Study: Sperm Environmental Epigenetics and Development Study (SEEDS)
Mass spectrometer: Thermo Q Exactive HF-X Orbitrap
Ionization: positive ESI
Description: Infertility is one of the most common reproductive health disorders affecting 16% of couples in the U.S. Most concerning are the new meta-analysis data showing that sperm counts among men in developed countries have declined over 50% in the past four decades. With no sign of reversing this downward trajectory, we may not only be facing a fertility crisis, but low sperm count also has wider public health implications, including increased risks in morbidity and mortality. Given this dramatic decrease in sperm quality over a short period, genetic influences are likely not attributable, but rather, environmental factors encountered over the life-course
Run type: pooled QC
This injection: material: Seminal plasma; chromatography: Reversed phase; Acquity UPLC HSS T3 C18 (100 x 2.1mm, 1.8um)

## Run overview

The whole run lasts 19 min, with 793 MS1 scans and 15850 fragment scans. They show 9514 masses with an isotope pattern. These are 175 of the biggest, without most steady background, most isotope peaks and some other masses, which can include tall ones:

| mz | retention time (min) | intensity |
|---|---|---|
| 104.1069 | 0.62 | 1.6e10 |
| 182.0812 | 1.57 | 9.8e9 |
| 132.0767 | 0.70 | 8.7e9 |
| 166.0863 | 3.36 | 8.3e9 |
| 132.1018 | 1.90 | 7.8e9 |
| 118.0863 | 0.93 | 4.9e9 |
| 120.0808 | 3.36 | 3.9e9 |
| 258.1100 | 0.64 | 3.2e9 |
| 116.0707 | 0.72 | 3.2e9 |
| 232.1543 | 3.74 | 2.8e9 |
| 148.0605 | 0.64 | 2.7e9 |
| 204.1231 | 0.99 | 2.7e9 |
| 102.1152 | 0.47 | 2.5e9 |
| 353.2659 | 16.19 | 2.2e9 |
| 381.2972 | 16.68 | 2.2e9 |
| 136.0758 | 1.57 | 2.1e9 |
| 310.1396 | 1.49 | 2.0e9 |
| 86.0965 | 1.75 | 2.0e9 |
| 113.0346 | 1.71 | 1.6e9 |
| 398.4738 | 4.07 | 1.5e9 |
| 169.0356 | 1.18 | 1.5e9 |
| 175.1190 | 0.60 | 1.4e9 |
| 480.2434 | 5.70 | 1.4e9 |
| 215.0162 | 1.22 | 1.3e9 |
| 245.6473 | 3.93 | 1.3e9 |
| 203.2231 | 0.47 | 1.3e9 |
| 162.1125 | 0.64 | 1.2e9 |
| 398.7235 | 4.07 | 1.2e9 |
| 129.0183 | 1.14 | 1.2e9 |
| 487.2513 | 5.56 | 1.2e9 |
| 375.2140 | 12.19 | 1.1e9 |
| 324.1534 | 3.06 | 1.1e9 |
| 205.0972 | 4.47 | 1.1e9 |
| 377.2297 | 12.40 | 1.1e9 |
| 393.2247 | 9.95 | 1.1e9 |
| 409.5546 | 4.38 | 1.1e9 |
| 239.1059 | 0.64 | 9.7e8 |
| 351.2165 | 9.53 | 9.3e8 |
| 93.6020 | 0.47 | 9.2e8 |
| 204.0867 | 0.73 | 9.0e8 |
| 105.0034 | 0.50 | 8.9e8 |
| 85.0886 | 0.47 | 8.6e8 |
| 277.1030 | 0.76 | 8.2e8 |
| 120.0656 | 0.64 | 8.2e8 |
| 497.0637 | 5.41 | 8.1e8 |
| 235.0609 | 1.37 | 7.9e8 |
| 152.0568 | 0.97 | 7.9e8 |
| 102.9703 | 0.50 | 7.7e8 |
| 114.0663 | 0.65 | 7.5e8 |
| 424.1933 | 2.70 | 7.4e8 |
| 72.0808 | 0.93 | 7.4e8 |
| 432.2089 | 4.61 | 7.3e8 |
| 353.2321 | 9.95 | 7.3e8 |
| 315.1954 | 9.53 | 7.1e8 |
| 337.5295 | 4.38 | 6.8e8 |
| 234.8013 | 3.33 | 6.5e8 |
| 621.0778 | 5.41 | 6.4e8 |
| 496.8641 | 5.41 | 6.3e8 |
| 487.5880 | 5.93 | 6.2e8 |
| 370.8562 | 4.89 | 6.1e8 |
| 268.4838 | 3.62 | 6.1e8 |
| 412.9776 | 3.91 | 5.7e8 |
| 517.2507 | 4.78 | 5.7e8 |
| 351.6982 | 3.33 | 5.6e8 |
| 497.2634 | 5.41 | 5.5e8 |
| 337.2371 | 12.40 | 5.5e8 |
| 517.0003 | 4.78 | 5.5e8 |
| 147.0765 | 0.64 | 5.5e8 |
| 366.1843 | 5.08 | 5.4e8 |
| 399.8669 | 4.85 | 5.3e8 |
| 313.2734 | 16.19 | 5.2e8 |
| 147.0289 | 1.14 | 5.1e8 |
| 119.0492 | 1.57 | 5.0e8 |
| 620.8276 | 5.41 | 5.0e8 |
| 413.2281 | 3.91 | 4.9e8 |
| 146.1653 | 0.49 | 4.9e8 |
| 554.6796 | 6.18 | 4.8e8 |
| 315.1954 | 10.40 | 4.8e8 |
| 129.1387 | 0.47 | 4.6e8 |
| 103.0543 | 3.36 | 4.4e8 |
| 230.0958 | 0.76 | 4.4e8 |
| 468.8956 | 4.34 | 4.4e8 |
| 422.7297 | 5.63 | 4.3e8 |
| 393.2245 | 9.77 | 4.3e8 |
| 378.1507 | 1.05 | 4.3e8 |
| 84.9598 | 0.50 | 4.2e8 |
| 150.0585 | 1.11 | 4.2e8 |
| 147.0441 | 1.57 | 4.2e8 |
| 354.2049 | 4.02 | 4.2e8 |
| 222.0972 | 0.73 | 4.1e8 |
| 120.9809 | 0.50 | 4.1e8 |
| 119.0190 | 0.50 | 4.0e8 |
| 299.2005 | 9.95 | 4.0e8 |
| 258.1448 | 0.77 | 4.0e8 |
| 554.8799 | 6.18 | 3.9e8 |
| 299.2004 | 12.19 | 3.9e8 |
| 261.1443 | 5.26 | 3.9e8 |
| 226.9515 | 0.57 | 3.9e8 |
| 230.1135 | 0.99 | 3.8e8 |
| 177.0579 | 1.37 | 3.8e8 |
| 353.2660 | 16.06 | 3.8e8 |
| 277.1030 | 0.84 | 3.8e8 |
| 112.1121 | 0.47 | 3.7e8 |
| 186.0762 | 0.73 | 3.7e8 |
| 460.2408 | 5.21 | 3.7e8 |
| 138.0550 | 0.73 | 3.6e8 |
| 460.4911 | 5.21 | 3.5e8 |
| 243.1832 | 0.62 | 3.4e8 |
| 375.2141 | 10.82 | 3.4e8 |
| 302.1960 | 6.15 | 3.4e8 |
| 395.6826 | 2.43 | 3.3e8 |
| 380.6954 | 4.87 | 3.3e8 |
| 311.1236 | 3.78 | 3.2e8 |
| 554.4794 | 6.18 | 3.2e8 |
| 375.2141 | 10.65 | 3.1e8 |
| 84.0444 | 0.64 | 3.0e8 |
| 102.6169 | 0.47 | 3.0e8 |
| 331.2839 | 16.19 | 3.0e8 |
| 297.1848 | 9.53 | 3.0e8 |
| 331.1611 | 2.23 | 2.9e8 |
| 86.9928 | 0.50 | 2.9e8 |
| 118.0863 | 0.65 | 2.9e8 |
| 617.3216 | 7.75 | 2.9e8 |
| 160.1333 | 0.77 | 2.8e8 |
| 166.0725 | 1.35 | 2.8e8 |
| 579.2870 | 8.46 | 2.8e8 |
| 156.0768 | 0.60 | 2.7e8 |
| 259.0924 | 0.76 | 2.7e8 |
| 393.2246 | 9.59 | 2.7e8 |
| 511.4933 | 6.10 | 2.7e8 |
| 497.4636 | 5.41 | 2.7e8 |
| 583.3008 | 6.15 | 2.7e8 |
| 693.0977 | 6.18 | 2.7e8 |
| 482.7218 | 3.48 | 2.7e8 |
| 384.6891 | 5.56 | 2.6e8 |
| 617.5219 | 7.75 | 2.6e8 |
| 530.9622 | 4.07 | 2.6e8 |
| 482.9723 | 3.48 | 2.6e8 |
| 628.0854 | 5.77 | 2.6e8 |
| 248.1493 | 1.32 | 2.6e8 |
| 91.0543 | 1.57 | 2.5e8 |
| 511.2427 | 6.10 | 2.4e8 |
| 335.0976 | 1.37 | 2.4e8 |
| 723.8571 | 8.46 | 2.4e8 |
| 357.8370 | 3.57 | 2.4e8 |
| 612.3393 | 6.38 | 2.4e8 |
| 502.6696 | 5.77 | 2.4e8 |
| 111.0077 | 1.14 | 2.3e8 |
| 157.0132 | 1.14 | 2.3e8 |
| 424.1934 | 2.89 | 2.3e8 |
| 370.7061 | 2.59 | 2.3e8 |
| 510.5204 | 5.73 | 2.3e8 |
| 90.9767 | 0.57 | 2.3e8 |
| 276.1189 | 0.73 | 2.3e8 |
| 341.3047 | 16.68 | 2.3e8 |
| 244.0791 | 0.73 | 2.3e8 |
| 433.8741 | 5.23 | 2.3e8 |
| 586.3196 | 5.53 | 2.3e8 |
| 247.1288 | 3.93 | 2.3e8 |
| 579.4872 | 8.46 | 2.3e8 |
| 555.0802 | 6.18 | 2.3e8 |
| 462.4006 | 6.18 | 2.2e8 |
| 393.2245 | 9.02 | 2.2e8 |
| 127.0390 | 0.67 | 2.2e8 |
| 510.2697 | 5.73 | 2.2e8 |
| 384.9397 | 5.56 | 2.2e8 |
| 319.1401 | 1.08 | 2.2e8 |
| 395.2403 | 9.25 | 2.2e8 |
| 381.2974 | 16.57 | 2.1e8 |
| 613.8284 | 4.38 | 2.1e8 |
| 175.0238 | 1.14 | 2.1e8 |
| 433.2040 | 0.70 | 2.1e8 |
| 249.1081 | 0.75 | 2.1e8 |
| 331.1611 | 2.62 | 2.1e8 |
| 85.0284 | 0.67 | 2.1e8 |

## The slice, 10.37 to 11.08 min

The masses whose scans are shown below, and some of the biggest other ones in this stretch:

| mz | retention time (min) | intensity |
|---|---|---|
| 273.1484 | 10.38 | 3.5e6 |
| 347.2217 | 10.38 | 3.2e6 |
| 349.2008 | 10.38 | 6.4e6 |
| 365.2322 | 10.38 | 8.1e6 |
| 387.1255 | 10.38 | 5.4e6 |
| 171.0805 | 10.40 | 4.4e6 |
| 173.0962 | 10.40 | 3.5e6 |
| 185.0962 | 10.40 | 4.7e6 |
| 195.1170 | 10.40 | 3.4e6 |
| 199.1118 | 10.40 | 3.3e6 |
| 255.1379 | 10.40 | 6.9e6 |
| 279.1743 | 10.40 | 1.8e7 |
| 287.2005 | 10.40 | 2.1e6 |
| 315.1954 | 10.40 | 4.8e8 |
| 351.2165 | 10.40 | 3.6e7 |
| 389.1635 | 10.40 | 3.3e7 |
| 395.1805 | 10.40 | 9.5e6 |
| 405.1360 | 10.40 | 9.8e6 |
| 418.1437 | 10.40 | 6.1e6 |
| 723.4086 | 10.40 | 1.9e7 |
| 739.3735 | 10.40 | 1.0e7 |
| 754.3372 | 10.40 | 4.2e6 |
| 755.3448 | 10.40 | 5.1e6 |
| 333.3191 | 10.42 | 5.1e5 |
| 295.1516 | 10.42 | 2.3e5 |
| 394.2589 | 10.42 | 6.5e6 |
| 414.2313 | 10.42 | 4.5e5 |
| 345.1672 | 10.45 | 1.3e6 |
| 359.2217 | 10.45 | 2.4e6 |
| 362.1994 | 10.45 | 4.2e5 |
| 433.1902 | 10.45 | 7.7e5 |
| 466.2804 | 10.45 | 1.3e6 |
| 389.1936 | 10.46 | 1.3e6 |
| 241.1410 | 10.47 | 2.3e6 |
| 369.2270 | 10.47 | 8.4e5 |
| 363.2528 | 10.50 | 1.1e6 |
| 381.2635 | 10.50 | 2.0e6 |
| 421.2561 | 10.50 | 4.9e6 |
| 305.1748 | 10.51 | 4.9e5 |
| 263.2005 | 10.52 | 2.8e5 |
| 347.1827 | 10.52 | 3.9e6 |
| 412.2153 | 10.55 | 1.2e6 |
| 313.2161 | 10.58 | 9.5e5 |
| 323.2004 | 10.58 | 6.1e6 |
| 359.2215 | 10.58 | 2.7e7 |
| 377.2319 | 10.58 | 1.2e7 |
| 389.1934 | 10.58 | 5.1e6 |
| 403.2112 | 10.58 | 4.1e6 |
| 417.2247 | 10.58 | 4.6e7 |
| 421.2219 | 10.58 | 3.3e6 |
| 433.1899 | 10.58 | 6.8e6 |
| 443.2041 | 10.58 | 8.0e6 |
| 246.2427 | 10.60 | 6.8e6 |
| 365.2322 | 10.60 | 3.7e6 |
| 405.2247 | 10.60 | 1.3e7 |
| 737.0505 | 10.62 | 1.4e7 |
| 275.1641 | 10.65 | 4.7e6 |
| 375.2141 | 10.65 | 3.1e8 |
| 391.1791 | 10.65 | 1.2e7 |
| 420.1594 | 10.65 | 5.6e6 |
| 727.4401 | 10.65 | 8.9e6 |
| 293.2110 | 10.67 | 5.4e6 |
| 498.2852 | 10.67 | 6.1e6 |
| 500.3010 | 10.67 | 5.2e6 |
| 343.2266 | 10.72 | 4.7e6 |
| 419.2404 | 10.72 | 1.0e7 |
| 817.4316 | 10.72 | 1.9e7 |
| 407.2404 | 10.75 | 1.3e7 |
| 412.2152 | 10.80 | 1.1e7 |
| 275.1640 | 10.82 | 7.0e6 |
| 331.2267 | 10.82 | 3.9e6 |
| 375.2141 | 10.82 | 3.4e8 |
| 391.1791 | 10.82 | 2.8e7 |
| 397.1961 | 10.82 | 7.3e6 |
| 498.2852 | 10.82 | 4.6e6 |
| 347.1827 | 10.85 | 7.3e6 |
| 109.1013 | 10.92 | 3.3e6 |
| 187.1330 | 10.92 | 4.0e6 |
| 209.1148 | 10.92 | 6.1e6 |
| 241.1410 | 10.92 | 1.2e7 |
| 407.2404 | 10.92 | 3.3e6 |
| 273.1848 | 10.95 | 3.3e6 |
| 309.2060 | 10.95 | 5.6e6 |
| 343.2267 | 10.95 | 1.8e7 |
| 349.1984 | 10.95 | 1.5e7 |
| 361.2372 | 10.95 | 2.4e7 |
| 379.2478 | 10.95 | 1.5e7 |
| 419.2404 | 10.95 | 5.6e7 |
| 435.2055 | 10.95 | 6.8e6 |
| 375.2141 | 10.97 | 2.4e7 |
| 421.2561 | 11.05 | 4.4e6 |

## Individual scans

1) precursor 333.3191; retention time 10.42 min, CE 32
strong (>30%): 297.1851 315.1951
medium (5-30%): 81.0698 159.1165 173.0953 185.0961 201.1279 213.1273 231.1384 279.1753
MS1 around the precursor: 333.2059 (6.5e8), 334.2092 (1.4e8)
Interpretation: Fragments with one fitting formula: 81.0698 C6H9+. The spectrum may be mixed.

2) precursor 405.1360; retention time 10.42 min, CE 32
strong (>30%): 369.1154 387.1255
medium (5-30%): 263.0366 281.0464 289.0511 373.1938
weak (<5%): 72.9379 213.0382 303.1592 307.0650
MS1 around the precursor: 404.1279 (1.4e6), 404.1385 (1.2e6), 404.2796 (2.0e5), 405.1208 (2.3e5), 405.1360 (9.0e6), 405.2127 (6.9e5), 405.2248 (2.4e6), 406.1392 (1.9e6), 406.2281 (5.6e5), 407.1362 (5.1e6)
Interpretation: Mass differences fit H2O to 387.1255, 2 H2O to 369.1154.

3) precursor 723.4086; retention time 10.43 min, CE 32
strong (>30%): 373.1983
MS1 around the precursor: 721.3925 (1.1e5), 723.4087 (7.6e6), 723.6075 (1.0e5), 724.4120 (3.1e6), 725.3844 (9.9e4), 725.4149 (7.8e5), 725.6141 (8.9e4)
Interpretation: Best ion formula, uncertain: C40H60NaO10+. (p = 0.84).
Assigned peaks:
m/z 373.1983 C20H30NaO5+

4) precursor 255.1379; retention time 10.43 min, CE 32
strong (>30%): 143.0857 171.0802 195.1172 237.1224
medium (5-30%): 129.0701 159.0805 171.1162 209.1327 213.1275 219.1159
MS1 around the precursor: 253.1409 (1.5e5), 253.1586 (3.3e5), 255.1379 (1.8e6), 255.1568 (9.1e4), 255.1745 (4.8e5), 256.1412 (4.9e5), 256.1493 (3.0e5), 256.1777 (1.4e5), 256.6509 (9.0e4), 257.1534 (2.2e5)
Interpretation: Mass differences fit 2 H2O to 219.1159, C2H2O to 213.1275, CH2O2 to 209.1327, C2H4O2 to 195.1172. Fragments with one fitting formula: 143.0857 C11H11+, 129.0701 C10H9+.

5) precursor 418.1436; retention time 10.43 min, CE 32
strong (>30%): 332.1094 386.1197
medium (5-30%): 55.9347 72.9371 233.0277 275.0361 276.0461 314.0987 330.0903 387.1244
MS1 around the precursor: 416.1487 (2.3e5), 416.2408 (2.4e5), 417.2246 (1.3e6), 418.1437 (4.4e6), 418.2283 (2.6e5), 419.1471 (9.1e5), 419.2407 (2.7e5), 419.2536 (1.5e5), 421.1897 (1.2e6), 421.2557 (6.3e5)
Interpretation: Reads as iron adduct ion (FeC18H33NO4Cl+). (p = 0.77)

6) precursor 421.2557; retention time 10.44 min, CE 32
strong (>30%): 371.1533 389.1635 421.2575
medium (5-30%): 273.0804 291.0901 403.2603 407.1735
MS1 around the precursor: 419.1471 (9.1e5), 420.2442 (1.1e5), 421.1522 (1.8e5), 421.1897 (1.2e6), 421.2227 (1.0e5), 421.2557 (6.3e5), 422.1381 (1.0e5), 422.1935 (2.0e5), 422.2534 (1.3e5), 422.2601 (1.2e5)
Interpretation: Best ion formula, uncertain: C22H38NaO6+. A better scan would help confirm this. Some main peaks are unassigned, so the spectrum may be mixed. The spectrum may be mixed.

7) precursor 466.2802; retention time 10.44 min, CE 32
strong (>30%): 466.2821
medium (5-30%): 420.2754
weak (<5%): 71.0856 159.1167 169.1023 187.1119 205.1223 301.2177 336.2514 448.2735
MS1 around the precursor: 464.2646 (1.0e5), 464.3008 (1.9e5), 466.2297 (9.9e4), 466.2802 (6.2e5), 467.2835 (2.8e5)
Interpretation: The ion is C25H40NO7+. (p = 0.98).
Assigned peaks:
m/z 71.0856 C5H11+
m/z 159.1167 C12H15+
m/z 169.1023 C13H13+
m/z 187.1119 C13H15O+
m/z 205.1223 C13H17O2+
m/z 420.2754 C24H38NO5+
m/z 466.2821 C25H40NO7+ (precursor)

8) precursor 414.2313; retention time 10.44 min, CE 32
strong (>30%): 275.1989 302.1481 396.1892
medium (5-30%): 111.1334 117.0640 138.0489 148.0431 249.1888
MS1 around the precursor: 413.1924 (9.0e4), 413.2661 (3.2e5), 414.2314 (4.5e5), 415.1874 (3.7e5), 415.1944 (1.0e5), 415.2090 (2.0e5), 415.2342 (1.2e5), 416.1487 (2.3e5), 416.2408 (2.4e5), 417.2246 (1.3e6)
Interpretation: The ion is C21H36NO5S+. A better scan would help confirm this.

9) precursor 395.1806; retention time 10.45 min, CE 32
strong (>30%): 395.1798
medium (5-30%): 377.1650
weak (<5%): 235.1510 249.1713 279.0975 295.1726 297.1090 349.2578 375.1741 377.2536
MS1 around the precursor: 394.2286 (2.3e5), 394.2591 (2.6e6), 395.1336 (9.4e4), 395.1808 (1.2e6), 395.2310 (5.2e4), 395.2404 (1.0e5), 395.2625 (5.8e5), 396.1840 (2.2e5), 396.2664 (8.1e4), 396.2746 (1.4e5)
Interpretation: Mass differences fit HF to 375.1741.

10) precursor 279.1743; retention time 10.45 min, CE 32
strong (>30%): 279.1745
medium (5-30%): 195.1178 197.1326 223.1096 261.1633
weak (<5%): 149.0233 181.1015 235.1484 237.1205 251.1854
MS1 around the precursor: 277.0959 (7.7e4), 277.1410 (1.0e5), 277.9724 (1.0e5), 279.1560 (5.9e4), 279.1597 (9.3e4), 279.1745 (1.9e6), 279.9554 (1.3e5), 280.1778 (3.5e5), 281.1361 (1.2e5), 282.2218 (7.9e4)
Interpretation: A weak lead: FA 20:8, C20H24O2, [M+H-H2O]+. (p = 0.54).
Assigned peaks:
m/z 181.1015 C14H13+
m/z 195.1178 C15H15+
m/z 197.1326 C15H17+
m/z 235.1484 C18H19+
m/z 261.1633 C20H21+
m/z 279.1745 C20H23O+ (precursor)

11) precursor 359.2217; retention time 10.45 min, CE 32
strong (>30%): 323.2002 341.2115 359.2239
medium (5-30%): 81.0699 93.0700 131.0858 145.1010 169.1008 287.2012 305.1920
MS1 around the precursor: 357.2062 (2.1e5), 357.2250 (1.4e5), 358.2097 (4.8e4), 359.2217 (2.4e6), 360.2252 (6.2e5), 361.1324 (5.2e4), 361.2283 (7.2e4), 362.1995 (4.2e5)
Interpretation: Likely formula C22H32O5 ([M+H-H2O]+, ion C22H31O4+). (p = 0.81).
Assigned peaks:
m/z 81.0699 C6H9+
m/z 93.0700 C7H9+
m/z 131.0858 C10H11+
m/z 145.1010 C11H13+
m/z 169.1008 C13H13+
m/z 287.2012 C19H27O2+
m/z 323.2002 C22H27O2+
m/z 341.2115 C22H29O3+
m/z 359.2239 C22H31O4+ (precursor)
Chance of each structure:
Canrenoic acid, CC12CCC(=O)C=C1C=CC1C2CCC2(C)C1CCC2(O)CCC(=O)O as [M+H]+ 0.17
O=C(O)CCCC=CCC1C(=O)CC(O)C1C=CC(O)CC1C=CCCC1 as [M+H-H2O]+ 0.07
17-hydroxy-E4-neuroprostane, CCC=CCC(O)C=CC1C(O)CC(=O)C1CC=CCC=CCCC(=O)O as [M+H-H2O]+ 0.05
CC#CCC(C)(C)C(O)C=CC1C(O)CC(=O)C1CC=CCCCC(=O)O as [M+H-H2O]+ 0.04
CCC=CCC1C(=O)CC(O)C1C=CC(O)CC=CCC=CCCC(=O)O as [M+H-H2O]+ 0.03
other 0.64

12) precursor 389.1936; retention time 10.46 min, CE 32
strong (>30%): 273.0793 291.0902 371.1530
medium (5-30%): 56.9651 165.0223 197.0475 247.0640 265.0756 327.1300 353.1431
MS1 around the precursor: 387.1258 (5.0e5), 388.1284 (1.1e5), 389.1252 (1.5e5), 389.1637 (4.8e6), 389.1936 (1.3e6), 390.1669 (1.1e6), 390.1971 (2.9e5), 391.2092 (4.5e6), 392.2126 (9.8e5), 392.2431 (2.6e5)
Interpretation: Best ion formula, uncertain: C20H30NaO6+. Another ion of the same compound would help confirm this. The spectrum may be mixed.

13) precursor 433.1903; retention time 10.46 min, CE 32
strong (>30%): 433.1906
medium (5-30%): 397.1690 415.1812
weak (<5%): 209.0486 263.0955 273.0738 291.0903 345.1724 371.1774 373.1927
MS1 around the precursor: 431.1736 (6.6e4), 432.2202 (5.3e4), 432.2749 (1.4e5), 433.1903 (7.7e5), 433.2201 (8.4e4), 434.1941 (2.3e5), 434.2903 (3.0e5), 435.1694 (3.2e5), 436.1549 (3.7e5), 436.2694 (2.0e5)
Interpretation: Mass differences fit 2 H2O to 397.1690. Candidate ion formulas, none certain: C21H29N4O4S+, score 0.42.

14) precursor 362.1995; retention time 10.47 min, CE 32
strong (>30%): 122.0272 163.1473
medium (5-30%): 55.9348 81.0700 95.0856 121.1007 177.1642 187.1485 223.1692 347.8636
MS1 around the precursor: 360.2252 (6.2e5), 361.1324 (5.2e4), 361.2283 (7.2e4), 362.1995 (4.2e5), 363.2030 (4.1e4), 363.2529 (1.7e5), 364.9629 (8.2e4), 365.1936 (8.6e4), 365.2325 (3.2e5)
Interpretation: Likely formula C17H31NO5S ([M+H]+, ion C17H32NO5S+). (p = 0.95).
Assigned peaks:
m/z 81.0700 C6H9+
m/z 95.0856 C7H11+
m/z 121.1007 C9H13+
m/z 122.0272 C3H8NO2S+
m/z 163.1473 C12H19+
m/z 177.1642 C13H21+
m/z 187.1485 C14H19+
m/z 223.1692 C14H23O2+

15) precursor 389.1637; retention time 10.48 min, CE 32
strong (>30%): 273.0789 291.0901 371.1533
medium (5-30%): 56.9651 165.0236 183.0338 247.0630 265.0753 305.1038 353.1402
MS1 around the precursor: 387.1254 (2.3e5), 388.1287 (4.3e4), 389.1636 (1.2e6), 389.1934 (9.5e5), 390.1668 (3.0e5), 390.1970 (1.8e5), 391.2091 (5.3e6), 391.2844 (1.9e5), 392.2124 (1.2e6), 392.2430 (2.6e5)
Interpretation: Reads as metal adduct ion. (p = 0.53)

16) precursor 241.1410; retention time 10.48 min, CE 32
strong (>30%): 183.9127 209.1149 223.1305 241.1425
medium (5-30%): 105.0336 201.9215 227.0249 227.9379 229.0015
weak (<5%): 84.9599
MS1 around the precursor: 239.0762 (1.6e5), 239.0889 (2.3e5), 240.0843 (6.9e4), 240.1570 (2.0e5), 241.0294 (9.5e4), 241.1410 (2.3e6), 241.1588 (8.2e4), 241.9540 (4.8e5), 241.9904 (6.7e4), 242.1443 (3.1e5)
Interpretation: Mass differences fit H2O to 223.1305, CH4O to 209.1149.

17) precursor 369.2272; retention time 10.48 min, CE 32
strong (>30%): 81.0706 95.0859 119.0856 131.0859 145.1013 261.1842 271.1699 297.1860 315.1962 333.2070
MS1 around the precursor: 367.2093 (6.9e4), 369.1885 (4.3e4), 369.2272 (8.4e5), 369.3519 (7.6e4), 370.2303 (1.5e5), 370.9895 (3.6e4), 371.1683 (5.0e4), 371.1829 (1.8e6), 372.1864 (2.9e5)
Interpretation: The ion is C20H33O6+. (p = 1.00).
Assigned peaks:
m/z 81.0706 C6H9+
m/z 95.0859 C7H11+
m/z 119.0856 C9H11+
m/z 131.0859 C10H11+
m/z 145.1013 C11H13+
m/z 261.1842 C17H25O2+
m/z 271.1699 C18H23O2+
m/z 297.1860 C20H25O2+
m/z 315.1962 C20H27O3+
m/z 333.2070 C20H29O4+

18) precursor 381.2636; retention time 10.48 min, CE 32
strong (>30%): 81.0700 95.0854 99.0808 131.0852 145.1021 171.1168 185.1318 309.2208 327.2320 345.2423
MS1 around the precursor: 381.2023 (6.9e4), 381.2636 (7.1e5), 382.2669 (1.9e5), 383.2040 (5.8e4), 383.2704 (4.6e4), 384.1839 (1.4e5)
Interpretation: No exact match. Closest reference: cholic acid, CC(CCC(=O)O)C1CCC2C3C(O)CC4CC(O)CCC4(C)C3CC(O)C12C ([M+H]+ 409.2949), shifted by -28.0313 (-C2H4). Formula C22H36O5, [M+H]+. Treat the relationship as a lead only.
Assigned peaks:
m/z 81.0700 C6H9+
m/z 95.0854 C7H11+
m/z 131.0852 C10H11+
m/z 145.1021 C11H13+
m/z 171.1168 C13H15+
m/z 185.1318 C14H17+
m/z 309.2208 C22H29O+
m/z 327.2320 C22H31O2+
m/z 345.2423 C22H33O3+

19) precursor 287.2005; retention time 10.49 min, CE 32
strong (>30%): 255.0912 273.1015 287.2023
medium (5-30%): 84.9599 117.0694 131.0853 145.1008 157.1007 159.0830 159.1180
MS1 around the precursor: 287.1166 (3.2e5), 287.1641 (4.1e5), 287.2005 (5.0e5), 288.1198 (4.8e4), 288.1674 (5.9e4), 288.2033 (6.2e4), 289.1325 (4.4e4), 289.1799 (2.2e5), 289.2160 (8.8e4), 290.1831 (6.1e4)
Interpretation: The ion is C19H27O2+. A better scan would help confirm this. The spectrum may be mixed.

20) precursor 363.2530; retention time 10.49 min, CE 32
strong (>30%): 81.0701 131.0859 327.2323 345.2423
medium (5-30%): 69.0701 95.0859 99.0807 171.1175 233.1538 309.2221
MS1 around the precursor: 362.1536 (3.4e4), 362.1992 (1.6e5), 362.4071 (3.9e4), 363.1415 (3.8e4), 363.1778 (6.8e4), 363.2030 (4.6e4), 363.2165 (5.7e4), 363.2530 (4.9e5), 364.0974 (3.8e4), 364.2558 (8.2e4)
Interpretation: Appears at about the same time as scan 18, and the two masses fit one molecule, C22H36O5, as [M+H]+ there and [M+H-H2O]+ here. So this ion is probably C22H35O4+.
Assigned peaks:
m/z 69.0701 C5H9+
m/z 81.0701 C6H9+
m/z 95.0859 C7H11+
m/z 99.0807 C6H11O+
m/z 131.0859 C10H11+
m/z 171.1175 C13H15+
m/z 309.2221 C22H29O+
m/z 327.2323 C22H31O2+
m/z 345.2423 C22H33O3+

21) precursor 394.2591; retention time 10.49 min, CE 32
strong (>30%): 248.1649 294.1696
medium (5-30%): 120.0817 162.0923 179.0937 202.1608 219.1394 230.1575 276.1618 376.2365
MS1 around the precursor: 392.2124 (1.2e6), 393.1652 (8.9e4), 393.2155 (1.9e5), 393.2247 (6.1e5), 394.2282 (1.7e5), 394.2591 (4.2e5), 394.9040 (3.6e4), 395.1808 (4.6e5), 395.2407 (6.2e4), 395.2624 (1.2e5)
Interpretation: Candidate ion formulas, none certain: C22H36NO5+, score 0.49.

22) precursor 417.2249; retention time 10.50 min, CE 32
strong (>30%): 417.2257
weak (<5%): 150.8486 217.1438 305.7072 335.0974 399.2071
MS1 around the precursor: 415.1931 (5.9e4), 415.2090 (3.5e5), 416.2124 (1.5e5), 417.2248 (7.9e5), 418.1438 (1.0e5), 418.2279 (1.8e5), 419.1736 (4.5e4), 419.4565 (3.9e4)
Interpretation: Best ion formula, uncertain: C22H34NaO6+. A better scan would help confirm this.

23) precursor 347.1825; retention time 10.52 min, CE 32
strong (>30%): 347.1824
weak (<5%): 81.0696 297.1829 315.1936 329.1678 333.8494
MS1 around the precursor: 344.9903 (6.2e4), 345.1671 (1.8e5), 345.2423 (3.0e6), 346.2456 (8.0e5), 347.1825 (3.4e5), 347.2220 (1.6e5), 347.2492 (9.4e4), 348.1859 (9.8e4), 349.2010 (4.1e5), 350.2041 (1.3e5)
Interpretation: Best ion formula, uncertain: C18H28NaO5+. A better scan would help confirm this.

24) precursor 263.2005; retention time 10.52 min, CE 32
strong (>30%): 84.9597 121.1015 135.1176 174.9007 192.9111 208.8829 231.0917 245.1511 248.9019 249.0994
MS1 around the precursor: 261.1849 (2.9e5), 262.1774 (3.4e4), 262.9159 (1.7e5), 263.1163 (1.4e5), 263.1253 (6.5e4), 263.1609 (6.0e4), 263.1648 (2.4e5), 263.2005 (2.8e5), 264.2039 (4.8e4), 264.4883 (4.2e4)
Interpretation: Fragments with one fitting formula: 121.1015 C9H13+. The spectrum may be mixed.

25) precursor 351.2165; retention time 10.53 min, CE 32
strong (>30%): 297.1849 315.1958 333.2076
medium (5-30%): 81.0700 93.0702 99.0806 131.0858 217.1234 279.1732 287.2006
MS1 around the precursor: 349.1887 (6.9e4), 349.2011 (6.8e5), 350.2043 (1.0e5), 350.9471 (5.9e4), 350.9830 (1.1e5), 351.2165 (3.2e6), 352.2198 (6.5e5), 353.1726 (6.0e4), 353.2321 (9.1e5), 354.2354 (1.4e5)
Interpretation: Likely formula C20H30O5 ([M+H]+, ion C20H31O5+). (p = 0.74).
Assigned peaks:
m/z 81.0700 C6H9+
m/z 93.0702 C7H9+
m/z 99.0806 C6H11O+
m/z 131.0858 C10H11+
m/z 217.1234 C14H17O2+
m/z 287.2006 C19H27O2+
m/z 297.1849 C20H25O2+
m/z 315.1958 C20H27O3+

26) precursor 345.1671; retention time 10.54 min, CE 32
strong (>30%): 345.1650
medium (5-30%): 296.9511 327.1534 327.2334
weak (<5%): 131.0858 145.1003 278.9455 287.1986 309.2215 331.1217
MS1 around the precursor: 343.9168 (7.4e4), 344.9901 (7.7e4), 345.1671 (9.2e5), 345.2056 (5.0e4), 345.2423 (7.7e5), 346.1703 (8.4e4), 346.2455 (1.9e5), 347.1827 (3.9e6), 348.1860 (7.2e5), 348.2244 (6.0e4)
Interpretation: Fragments with one fitting formula: 131.0858 C10H11+.

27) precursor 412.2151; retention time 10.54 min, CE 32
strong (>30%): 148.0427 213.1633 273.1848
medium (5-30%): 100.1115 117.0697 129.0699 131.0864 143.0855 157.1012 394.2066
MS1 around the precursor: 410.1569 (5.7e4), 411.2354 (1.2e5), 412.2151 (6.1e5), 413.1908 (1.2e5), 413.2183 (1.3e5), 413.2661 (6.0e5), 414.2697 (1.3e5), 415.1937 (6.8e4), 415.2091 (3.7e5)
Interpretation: Likely formula C21H33NO5S ([M+H]+, ion C21H34NO5S+). (p = 0.82).
Assigned peaks:
m/z 100.1115 C6H14N+
m/z 117.0697 C9H9+
m/z 129.0699 C10H9+
m/z 131.0864 C10H11+
m/z 143.0855 C11H11+
m/z 148.0427 C5H10NO2S+
m/z 157.1012 C12H13+
m/z 213.1633 C16H21+
m/z 273.1848 C18H25O2+

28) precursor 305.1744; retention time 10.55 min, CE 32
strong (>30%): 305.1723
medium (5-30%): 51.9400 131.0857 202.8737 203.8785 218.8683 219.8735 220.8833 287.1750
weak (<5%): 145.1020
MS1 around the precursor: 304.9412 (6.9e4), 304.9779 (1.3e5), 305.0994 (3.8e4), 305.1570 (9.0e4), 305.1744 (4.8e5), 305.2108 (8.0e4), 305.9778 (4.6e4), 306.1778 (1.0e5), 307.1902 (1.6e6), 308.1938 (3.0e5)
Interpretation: Fragments with one fitting formula: 131.0857 C10H11+.

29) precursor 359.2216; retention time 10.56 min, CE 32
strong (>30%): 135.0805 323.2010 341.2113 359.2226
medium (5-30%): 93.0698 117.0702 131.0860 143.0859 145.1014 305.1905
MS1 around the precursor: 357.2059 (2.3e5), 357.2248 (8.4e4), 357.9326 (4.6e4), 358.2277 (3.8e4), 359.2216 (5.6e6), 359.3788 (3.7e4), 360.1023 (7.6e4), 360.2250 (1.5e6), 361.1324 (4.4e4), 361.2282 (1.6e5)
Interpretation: The ion is C22H31O4+. (p = 1.00).
Assigned peaks:
m/z 93.0698 C7H9+
m/z 117.0702 C9H9+
m/z 131.0860 C10H11+
m/z 135.0805 C9H11O+
m/z 143.0859 C11H11+
m/z 145.1014 C11H13+
m/z 305.1905 C22H25O+
m/z 323.2010 C22H27O2+
m/z 341.2113 C22H29O3+
m/z 359.2226 C22H31O4+ (precursor)

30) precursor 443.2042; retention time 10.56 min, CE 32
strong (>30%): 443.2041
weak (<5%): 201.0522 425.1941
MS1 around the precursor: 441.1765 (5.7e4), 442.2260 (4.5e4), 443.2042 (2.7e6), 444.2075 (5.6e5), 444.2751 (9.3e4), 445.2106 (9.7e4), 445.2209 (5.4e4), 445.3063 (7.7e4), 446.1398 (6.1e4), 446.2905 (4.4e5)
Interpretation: The ion is C23H32NaO7+. (p = 0.98).
Assigned peaks:
m/z 201.0522 C10H10NaO3+
m/z 425.1941 C23H30NaO6+
m/z 443.2041 C23H32NaO7+ (precursor)

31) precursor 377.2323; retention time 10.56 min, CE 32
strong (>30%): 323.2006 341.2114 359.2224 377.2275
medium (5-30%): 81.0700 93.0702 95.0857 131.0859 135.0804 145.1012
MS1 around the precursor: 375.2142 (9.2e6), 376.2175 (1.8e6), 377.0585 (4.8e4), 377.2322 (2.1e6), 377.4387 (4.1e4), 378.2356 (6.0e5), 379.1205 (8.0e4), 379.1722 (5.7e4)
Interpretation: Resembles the [M+H-H2O]+ spectrum of Prostaglandin E2 (CCCCCC(O)C=CC1C(O)CC(=O)C1CC=CCCCC(=O)O, m/z 335.2217); the precursor differs by +C2H2O. Ion formula C22H33O5+. Treat the relationship as a lead only.
Assigned peaks:
m/z 81.0700 C6H9+
m/z 93.0702 C7H9+
m/z 95.0857 C7H11+
m/z 131.0859 C10H11+
m/z 135.0804 C9H11O+
m/z 145.1012 C11H13+
m/z 323.2006 C22H27O2+
m/z 341.2114 C22H29O3+
m/z 359.2224 C22H31O4+

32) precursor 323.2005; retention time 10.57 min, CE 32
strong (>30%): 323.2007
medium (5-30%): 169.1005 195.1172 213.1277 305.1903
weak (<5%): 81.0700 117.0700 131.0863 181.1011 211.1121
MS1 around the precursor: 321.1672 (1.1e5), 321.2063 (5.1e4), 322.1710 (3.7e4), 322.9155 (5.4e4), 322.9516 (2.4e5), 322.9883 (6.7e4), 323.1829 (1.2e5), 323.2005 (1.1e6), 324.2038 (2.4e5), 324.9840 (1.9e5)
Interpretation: Elutes with scan 29, which has this ion among its fragments, so it may be a piece formed before the scan. Going by this scan only: The ion is C22H27O2+. Possibly formed in the source. (p = 0.97).
Assigned peaks:
m/z 81.0700 C6H9+
m/z 117.0700 C9H9+
m/z 131.0863 C10H11+
m/z 169.1005 C13H13+
m/z 181.1011 C14H13+
m/z 195.1172 C15H15+
m/z 211.1121 C15H15O+
m/z 213.1277 C15H17O+
m/z 305.1903 C22H25O+
m/z 323.2007 C22H27O2+ (precursor)

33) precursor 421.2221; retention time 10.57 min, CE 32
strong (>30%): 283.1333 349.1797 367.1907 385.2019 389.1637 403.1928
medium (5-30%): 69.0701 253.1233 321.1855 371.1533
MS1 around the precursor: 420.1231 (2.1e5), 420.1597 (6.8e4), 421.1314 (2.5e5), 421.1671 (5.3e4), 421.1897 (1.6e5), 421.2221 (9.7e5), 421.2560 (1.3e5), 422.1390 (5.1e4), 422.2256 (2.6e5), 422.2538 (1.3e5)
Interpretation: The ion is C23H33O7+. (p = 0.93).
Assigned peaks:
m/z 69.0701 C5H9+
m/z 321.1855 C22H25O2+
m/z 349.1797 C23H25O3+
m/z 367.1907 C23H27O4+
m/z 385.2019 C23H29O5+

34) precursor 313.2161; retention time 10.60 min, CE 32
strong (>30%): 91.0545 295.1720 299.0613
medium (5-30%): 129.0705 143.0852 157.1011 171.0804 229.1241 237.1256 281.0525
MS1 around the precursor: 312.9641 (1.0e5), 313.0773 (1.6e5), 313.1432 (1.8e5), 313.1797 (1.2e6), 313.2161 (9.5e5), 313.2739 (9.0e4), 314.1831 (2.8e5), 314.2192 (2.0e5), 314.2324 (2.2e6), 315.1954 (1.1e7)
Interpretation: Fragments with one fitting formula: 157.1011 C12H13+, 143.0852 C11H11+, 129.0705 C10H9+, 91.0545 C7H7+. The spectrum may be mixed.

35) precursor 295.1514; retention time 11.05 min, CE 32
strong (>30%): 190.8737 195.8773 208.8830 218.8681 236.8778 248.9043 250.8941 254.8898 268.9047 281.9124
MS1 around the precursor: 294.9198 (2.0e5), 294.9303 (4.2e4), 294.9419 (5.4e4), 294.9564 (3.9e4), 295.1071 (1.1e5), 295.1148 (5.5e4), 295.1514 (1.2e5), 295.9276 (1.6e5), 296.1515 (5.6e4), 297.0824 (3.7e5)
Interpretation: Reads as inorganic or metal-containing ion. (p = 0.80) The spectrum may be mixed.

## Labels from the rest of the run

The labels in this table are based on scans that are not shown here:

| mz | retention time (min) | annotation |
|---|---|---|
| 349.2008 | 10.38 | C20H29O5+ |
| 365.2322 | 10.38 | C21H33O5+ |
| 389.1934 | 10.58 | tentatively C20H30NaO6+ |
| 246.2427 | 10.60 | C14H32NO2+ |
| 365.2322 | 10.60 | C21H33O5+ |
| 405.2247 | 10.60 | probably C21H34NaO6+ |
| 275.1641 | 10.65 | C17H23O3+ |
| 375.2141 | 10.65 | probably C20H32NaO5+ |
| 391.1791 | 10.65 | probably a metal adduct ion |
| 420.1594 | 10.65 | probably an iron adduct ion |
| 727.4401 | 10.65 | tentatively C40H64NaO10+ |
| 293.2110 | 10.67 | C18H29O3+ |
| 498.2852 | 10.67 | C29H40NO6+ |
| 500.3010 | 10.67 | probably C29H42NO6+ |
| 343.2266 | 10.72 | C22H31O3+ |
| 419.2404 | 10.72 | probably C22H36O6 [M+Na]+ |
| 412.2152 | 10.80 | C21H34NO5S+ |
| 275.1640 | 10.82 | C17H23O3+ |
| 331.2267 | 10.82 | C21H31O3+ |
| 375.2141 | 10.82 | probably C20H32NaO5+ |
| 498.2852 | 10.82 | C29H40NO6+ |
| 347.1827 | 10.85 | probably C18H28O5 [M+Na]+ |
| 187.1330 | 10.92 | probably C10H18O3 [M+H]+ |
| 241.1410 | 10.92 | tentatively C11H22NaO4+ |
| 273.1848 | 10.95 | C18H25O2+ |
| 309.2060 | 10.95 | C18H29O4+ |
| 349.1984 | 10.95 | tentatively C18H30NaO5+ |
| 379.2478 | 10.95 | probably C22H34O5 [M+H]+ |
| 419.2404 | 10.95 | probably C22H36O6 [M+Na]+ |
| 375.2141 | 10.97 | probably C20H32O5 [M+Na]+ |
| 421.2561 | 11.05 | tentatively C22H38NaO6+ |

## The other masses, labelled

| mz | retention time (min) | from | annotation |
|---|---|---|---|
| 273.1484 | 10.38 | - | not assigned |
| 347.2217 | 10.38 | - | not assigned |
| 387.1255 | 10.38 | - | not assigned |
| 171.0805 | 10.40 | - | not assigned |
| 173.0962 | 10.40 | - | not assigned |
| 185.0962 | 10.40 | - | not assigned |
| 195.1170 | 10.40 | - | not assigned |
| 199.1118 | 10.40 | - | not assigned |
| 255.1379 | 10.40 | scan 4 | not assigned |
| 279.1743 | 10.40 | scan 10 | tentatively FA 20:8, C20H24O2 [M+H-H2O]+ |
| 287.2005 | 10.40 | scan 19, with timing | C19H27O2+, probably an in-source fragment of the molecule that gives 351.2165 (C20H30O5) |
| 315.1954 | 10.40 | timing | probably [M+H-2H2O]+ of the molecule that gives 351.2165 (C20H30O5) |
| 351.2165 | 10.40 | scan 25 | probably C20H30O5 [M+H]+ |
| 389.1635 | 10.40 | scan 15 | probably a metal adduct ion |
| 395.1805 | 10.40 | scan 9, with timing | probably [M+2Na-H]+ of the molecule that gives 351.2165 (C20H30O5) |
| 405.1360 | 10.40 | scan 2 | not assigned |
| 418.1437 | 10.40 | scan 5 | probably an iron adduct ion |
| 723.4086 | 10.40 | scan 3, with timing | probably [2M+Na]+ of the molecule that gives 351.2165 (C20H30O5) |
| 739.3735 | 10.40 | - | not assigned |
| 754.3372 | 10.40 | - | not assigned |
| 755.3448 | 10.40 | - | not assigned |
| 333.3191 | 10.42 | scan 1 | not assigned |
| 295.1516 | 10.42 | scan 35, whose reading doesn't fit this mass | not assigned |
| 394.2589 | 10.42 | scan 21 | not assigned |
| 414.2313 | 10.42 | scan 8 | probably C21H36NO5S+ |
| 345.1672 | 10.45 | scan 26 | not assigned |
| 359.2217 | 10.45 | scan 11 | probably C22H32O5 [M+H-H2O]+ |
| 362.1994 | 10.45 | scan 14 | probably C17H31NO5S [M+H]+ |
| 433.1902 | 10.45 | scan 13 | not assigned |
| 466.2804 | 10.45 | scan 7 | C25H40NO7+ |
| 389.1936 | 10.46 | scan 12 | tentatively C20H30NaO6+ (the spectrum may be mixed) |
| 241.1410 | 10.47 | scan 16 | not assigned |
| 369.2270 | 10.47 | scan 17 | C20H33O6+ |
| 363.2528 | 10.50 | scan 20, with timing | probably [M+H-H2O]+ of the molecule that gives 381.2635 (C22H36O5) |
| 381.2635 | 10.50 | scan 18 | probably C22H36O5 [M+H]+ |
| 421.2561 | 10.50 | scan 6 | tentatively C22H38NaO6+ (the spectrum may be mixed) |
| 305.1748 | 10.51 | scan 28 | not assigned |
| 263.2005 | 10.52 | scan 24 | not assigned |
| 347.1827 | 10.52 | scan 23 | tentatively C18H28NaO5+ |
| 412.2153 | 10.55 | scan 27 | probably C21H33NO5S [M+H]+ |
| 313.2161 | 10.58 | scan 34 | not assigned |
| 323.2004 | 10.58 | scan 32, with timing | C22H27O2+, probably an in-source fragment of the molecule that gives 377.2319 (C22H33O5+) |
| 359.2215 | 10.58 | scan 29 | C22H31O4+ |
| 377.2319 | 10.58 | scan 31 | C22H33O5+ |
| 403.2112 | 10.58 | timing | probably [M+H-H2O]+ of the molecule that gives 421.2219 (C23H32O7) |
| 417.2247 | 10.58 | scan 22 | tentatively C22H34NaO6+ |
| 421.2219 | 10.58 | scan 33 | C23H33O7+, which with 443.2041 and 403.2112 fits [M+H]+ of C23H32O7 |
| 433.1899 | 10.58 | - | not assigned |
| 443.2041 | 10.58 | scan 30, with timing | probably [M+Na]+ of the molecule that gives 421.2219 (C23H32O7) |
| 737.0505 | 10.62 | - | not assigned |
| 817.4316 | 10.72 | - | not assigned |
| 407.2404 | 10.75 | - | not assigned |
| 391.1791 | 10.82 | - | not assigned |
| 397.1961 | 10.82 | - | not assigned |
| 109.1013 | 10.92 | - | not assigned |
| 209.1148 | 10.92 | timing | probably [M+Na]+ of the molecule that gives 187.1330 (C10H18O3) |
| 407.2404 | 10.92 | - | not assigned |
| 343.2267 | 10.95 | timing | probably [M+H-2H2O]+ of the molecule that gives 379.2478 (C22H34O5) |
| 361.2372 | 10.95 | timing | probably [M+H-H2O]+ of the molecule that gives 379.2478 (C22H34O5) |
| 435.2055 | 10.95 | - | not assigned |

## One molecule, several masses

- At 10.40 min, 5 masses probably come from one molecule, C20H30O5: 351.2165 [M+H]+, 315.1954 [M+H-2H2O]+, 395.1805 [M+2Na-H]+, 723.4086 [2M+Na]+ and 287.2005 fragment.
- At 10.50 min, 2 masses probably come from one molecule, C22H36O5: 381.2635 [M+H]+ and 363.2528 [M+H-H2O]+.
- At 10.58 min, 3 masses probably come from one molecule, C23H32O7: 421.2219 [M+H]+, 443.2041 [M+Na]+ and 403.2112 [M+H-H2O]+.
- At 10.92 min, 2 masses probably come from one molecule, C10H18O3: 187.1330 [M+H]+ and 209.1148 [M+Na]+.
- At 10.95 min, 3 masses probably come from one molecule, C22H34O5: 379.2478 [M+H]+, 361.2372 [M+H-H2O]+ and 343.2267 [M+H-2H2O]+.